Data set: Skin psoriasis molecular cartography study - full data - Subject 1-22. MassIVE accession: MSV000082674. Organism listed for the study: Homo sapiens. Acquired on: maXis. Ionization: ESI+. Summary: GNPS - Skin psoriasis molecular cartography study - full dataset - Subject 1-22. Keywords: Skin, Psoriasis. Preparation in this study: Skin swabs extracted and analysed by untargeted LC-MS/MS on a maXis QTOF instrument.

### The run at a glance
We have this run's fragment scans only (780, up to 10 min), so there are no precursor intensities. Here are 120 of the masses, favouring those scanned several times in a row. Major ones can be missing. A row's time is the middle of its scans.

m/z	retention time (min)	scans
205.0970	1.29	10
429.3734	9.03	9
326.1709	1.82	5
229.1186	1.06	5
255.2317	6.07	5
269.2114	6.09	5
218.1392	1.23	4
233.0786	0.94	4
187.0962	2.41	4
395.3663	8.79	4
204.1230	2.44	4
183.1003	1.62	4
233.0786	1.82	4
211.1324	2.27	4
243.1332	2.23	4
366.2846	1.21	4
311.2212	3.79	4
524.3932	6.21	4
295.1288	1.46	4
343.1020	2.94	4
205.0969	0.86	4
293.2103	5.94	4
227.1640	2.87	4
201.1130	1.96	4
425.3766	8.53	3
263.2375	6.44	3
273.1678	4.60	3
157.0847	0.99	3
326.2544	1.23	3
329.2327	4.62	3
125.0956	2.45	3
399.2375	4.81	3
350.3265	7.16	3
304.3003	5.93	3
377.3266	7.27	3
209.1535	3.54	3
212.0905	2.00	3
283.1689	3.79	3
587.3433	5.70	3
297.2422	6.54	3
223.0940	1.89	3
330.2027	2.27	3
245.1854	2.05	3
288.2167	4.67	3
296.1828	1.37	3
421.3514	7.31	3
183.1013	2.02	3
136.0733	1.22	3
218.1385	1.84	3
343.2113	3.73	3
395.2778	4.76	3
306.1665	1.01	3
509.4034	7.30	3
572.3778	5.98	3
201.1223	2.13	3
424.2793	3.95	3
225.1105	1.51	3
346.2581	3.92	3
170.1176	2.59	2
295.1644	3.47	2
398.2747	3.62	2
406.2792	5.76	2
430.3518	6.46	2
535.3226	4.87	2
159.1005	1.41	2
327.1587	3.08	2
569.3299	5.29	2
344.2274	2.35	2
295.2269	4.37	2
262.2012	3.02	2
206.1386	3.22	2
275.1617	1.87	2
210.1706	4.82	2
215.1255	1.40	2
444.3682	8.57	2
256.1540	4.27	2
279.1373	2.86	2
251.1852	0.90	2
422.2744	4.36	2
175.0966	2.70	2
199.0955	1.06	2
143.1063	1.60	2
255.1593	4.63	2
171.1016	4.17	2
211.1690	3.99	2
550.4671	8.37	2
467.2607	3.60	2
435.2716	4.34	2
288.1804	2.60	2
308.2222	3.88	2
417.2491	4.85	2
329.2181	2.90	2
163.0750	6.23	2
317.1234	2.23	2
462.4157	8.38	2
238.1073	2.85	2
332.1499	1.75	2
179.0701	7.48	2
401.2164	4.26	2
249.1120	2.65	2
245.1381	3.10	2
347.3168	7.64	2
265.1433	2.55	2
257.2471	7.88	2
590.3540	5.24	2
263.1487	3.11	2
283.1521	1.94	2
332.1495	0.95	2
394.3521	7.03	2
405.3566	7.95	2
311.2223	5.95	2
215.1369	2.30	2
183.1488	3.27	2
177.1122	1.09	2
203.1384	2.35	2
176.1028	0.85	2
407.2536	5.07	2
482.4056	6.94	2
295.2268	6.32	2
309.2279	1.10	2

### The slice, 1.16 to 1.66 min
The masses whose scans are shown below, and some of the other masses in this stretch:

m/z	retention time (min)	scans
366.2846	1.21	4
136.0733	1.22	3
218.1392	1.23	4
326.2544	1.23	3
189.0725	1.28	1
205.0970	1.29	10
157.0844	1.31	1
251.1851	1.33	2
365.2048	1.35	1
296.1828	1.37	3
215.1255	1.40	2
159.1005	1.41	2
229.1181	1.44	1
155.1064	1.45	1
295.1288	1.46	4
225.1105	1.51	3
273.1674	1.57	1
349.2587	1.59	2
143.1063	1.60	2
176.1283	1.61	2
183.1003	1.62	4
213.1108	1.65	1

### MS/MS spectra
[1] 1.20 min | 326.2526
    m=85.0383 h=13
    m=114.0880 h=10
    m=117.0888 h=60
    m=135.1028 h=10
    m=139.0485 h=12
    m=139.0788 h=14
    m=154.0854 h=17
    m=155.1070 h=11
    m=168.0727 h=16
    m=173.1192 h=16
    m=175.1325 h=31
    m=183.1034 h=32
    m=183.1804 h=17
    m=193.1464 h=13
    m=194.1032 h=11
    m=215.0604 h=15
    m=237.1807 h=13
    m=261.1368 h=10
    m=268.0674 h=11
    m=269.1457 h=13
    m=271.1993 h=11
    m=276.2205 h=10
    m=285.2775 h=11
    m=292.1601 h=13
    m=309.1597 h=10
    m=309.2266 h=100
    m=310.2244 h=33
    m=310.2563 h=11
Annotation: Mass differences fit NH3 to 309.2266.

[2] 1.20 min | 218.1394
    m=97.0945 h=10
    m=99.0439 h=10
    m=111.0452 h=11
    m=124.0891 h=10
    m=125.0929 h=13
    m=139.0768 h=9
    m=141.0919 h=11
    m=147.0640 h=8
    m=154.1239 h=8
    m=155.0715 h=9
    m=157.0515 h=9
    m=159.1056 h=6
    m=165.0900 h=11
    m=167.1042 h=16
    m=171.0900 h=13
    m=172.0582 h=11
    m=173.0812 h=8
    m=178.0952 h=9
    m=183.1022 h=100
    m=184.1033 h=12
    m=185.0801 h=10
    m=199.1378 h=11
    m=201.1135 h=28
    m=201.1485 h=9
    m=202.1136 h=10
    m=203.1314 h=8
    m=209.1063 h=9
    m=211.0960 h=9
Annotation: Tentative composition C10H20NO4+.
Assigned peaks: m/z 99.0439 C5H7O2+ (C5H13NO2 lost) | m/z 111.0452 C6H7O2+ | m/z 141.0919 C8H13O2+ (C2H7NO2 lost) | m/z 147.0640 C6H11O4+ (C4H9N lost) | m/z 165.0900 C10H13O2+ (2 H2O + NH3 lost) | m/z 173.0812 C8H13O4+ (C2H7N lost) | m/z 183.1022 C10H15O3+ (H2O + NH3 lost) | m/z 201.1135 C10H17O4+ (NH3 lost)

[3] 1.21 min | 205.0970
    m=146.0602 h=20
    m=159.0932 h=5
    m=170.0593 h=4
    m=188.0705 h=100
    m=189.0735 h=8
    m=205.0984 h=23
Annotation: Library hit: Tryptophan; C11H12N2O2; [M+H]+; NC(Cc1c[nH]c2ccccc12)C(=O)O. Ambiguous: O=C(O)CNCc1c[nH]c2ccccc12 fits too. Compound class: Organoheterocyclic compounds > Indoles and derivatives.
Assigned peaks: m/z 146.0602 C9H8NO+ (C2H5NO lost) | m/z 170.0593 C11H8NO+ (H2O + NH3 lost) | m/z 188.0705 C11H10NO2+ (NH3 lost) | m/z 205.0984 C11H13N2O2+ precursor

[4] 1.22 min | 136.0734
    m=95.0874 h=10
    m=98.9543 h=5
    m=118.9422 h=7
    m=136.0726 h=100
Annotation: Tentative composition C6H11NNaO+. This scan alone may not settle the call.

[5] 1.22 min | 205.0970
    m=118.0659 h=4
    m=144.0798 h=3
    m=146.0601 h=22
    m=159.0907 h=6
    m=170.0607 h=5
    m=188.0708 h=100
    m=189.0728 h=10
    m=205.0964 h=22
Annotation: Level 2: Tryptophan | C11H12N2O2 | [M+H]+ | NC(Cc1c[nH]c2ccccc12)C(=O)O The spectrum does not separate it from O=C(O)CNCc1c[nH]c2ccccc12.
Assigned peaks: m/z 118.0659 C8H8N+ (C3H5NO2 lost) | m/z 144.0798 C10H10N+ (CH3NO2 lost) | m/z 146.0601 C9H8NO+ (C2H5NO lost) | m/z 159.0907 C10H11N2+ (CH2O2 lost) | m/z 170.0607 C11H8NO+ (H2O + NH3 lost) | m/z 188.0708 C11H10NO2+ (NH3 lost) | m/z 205.0964 C11H13N2O2+ precursor

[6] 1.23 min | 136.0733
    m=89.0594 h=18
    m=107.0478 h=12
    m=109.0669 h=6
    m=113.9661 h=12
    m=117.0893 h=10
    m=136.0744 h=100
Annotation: Tentative composition C6H11NNaO+.

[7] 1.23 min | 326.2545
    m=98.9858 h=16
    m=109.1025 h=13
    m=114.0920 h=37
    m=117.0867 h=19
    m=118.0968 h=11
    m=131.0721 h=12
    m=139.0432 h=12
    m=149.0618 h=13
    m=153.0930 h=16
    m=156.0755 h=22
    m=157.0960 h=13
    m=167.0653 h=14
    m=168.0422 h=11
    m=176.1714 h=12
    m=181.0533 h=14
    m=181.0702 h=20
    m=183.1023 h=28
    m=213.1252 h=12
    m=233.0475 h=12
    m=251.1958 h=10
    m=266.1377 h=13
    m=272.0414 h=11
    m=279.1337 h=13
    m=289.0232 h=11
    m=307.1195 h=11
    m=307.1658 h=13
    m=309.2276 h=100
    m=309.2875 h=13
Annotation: Ranked ion formulas (unconfirmed): C16H32N5O2+ 0.14. Mass differences fit NH3 to 309.2276. Small ions: 118.0968 C4H12N3O+, 114.0920 C6H12NO+.

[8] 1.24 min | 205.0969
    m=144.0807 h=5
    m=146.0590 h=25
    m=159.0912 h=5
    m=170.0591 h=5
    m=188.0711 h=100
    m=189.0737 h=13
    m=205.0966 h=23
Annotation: Tryptophan, C11H12N2O2, [M+H]+, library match (level 2). SMILES c1cccc2c(CC(N)C(=O)O)c[nH]c12 Could also be O=C(O)CNCc1c[nH]c2ccccc12.
Assigned peaks: m/z 144.0807 C10H10N+ (CH3NO2 lost) | m/z 146.0590 C9H8NO+ (C2H5NO lost) | m/z 159.0912 C10H11N2+ (CH2O2 lost) | m/z 170.0591 C11H8NO+ (H2O + NH3 lost) | m/z 188.0711 C11H10NO2+ (NH3 lost) | m/z 205.0966 C11H13N2O2+ precursor

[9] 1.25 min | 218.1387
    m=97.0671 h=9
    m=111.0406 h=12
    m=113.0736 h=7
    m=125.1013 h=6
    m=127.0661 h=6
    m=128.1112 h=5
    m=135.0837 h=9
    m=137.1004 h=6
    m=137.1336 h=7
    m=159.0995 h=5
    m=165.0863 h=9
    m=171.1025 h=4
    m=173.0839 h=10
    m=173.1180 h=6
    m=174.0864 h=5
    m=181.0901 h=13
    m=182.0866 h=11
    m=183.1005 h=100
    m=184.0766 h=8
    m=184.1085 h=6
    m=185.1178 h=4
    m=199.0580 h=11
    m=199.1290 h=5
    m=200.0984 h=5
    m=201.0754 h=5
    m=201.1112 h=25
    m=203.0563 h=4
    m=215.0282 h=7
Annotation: The ion is C10H20NO4+.
Assigned peaks: m/z 173.1180 C9H17O3+ (CH3NO lost) | m/z 183.1005 C10H15O3+ (H2O + NH3 lost) | m/z 201.1112 C10H17O4+ (NH3 lost)

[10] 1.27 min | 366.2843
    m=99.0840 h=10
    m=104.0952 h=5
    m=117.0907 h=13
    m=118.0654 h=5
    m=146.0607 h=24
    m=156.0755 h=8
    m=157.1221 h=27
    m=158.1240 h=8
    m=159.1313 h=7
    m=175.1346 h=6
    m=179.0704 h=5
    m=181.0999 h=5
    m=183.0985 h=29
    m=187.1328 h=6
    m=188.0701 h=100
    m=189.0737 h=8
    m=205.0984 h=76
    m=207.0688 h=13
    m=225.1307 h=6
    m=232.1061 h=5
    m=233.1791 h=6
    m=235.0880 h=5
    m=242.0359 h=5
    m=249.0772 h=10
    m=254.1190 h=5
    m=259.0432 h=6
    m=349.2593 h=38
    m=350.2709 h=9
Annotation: Mass differences fit NH3 to 349.2593. Small ions: 118.0654 C8H8N+.

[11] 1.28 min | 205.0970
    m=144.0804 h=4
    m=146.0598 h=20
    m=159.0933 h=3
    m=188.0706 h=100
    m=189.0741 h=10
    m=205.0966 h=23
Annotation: Level 2: Tryptophan | C11H12N2O2 | [M+H]+ | NC(Cc1c[nH]c2ccccc12)C(=O)O The isomer O=C(O)CNCc1c[nH]c2ccccc12 fits about as well. Compound class: Indoles and derivatives.
Assigned peaks: m/z 144.0804 C10H10N+ (CH3NO2 lost) | m/z 146.0598 C9H8NO+ (C2H5NO lost) | m/z 188.0706 C11H10NO2+ (NH3 lost) | m/z 205.0966 C11H13N2O2+ precursor

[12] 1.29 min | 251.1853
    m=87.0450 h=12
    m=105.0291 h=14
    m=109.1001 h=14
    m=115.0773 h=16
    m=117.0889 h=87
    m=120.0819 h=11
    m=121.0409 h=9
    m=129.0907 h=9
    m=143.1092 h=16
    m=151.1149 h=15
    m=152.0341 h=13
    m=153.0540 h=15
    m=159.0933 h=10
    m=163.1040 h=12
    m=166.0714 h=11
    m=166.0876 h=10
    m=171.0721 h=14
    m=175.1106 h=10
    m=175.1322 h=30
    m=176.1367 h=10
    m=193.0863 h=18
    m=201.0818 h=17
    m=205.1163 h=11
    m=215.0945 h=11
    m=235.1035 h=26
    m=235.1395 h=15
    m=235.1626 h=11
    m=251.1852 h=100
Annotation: Unknown.

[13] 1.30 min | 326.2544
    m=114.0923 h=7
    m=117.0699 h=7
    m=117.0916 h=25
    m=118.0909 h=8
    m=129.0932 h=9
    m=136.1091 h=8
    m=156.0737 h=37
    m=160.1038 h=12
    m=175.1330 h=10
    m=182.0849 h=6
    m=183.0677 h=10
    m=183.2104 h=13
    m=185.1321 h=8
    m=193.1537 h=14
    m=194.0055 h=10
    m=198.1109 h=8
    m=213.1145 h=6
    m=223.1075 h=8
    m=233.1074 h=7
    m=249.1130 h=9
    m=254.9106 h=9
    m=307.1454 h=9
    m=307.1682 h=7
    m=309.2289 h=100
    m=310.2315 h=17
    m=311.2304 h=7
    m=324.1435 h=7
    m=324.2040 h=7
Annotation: Mass differences fit NH3 to 309.2289. Small ions: 117.0916 C6H13O2+, 117.0699 C9H9+, 114.0923 C6H12NO+.

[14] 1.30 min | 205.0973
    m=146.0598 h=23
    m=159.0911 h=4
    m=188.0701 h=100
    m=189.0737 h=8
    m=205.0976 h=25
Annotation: Putatively Tryptophan (C11H12N2O2, [M+H]+): c12ccccc1[nH]cc2CC(N)C(=O)O Could also be O=C(O)CNCc1c[nH]c2ccccc12. Compound class: Organoheterocyclic compounds / Indoles and derivatives.
Assigned peaks: m/z 146.0598 C9H8NO+ (C2H5NO lost) | m/z 159.0911 C10H11N2+ (CH2O2 lost) | m/z 188.0701 C11H10NO2+ (NH3 lost) | m/z 205.0976 C11H13N2O2+ precursor

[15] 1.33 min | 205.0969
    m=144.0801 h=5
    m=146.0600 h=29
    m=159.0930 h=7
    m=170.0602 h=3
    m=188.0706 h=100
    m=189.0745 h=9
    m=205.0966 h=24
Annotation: Putatively Tryptophan (C11H12N2O2, [M+H]+): NC(Cc1c[nH]c2ccccc12)C(=O)O The spectrum does not separate it from O=C(O)CNCc1c[nH]c2ccccc12.
Assigned peaks: m/z 144.0801 C10H10N+ (CH3NO2 lost) | m/z 146.0600 C9H8NO+ (C2H5NO lost) | m/z 170.0602 C11H8NO+ (H2O + NH3 lost) | m/z 188.0706 C11H10NO2+ (NH3 lost) | m/z 205.0966 C11H13N2O2+ precursor

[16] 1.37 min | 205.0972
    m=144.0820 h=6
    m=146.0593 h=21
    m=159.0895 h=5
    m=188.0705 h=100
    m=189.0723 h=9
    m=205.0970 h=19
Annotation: C11H12N2O2, seen as [M+H]+. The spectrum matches Tryptophan, NC(Cc1c[nH]c2ccccc12)C(=O)O (MSI level 2). The isomer O=C(O)CNCc1c[nH]c2ccccc12 fits about as well. Belongs to Organoheterocyclic compounds / Indoles and derivatives.
Assigned peaks: m/z 146.0593 C9H8NO+ (C2H5NO lost) | m/z 188.0705 C11H10NO2+ (NH3 lost) | m/z 205.0970 C11H13N2O2+ precursor

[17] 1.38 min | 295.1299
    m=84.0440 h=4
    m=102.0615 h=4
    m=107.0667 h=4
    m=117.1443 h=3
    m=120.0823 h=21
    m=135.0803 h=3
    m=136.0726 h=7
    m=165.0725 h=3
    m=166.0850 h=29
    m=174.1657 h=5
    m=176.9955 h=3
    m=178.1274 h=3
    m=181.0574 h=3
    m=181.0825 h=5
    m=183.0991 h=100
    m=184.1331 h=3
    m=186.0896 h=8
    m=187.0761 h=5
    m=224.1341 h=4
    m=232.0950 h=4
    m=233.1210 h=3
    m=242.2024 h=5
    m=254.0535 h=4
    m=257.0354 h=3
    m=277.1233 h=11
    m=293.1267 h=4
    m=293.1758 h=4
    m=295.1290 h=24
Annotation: Tentative composition C14H19N2O5+. This scan alone may not settle the call.

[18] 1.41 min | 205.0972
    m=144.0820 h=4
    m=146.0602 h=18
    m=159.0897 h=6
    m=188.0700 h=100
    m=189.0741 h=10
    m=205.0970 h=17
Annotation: Tryptophan, C11H12N2O2, [M+H]+, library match (level 2). SMILES NC(Cc1c[nH]c2ccccc12)C(=O)O The isomer O=C(O)CNCc1c[nH]c2ccccc12 fits about as well.
Assigned peaks: m/z 146.0602 C9H8NO+ (C2H5NO lost) | m/z 188.0700 C11H10NO2+ (NH3 lost) | m/z 205.0970 C11H13N2O2+ precursor

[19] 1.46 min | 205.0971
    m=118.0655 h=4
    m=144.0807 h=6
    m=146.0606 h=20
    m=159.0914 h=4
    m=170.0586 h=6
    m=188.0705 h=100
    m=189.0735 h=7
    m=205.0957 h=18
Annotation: [M+H]+ of Tryptophan (C11H12N2O2); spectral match. NC(Cc1c[nH]c2ccccc12)C(=O)O The isomer O=C(O)CNCc1c[nH]c2ccccc12 fits about as well.
Assigned peaks: m/z 118.0655 C8H8N+ (C3H5NO2 lost) | m/z 144.0807 C10H10N+ (CH3NO2 lost) | m/z 146.0606 C9H8NO+ (C2H5NO lost) | m/z 159.0914 C10H11N2+ (CH2O2 lost) | m/z 170.0586 C11H8NO+ (H2O + NH3 lost) | m/z 188.0705 C11H10NO2+ (NH3 lost) | m/z 205.0957 C11H13N2O2+ precursor

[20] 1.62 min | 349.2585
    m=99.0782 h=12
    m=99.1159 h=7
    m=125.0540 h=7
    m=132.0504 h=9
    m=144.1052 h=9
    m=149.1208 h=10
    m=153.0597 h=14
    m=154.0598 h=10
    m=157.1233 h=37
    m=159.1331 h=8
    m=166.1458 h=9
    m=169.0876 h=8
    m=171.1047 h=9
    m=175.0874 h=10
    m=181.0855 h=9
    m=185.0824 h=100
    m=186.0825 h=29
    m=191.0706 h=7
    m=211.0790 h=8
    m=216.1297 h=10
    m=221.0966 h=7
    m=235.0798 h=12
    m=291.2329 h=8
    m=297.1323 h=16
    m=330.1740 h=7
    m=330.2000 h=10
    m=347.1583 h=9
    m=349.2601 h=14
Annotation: Small ions: 157.1233 C9H17O2+, 99.1159 C7H15+.

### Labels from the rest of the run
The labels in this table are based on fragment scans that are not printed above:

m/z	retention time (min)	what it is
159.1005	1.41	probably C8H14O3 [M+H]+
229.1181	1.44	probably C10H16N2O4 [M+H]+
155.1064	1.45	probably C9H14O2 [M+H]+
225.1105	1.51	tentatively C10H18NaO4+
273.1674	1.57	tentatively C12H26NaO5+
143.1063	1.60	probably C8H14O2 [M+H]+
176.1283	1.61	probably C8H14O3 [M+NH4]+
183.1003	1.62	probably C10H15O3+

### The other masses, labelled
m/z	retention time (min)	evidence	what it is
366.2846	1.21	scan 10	unknown
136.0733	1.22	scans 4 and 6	tentatively C6H11NNaO+
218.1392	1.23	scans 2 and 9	tentatively C10H20NO4+
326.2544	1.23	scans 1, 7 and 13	unknown
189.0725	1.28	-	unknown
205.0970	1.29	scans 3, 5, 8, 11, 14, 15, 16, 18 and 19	putatively Tryptophan or an isomer, C11H12N2O2 [M+H]+
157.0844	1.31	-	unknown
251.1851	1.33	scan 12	unknown
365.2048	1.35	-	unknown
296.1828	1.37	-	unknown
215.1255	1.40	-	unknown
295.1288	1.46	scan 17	tentatively C14H19N2O5+
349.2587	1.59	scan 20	unknown
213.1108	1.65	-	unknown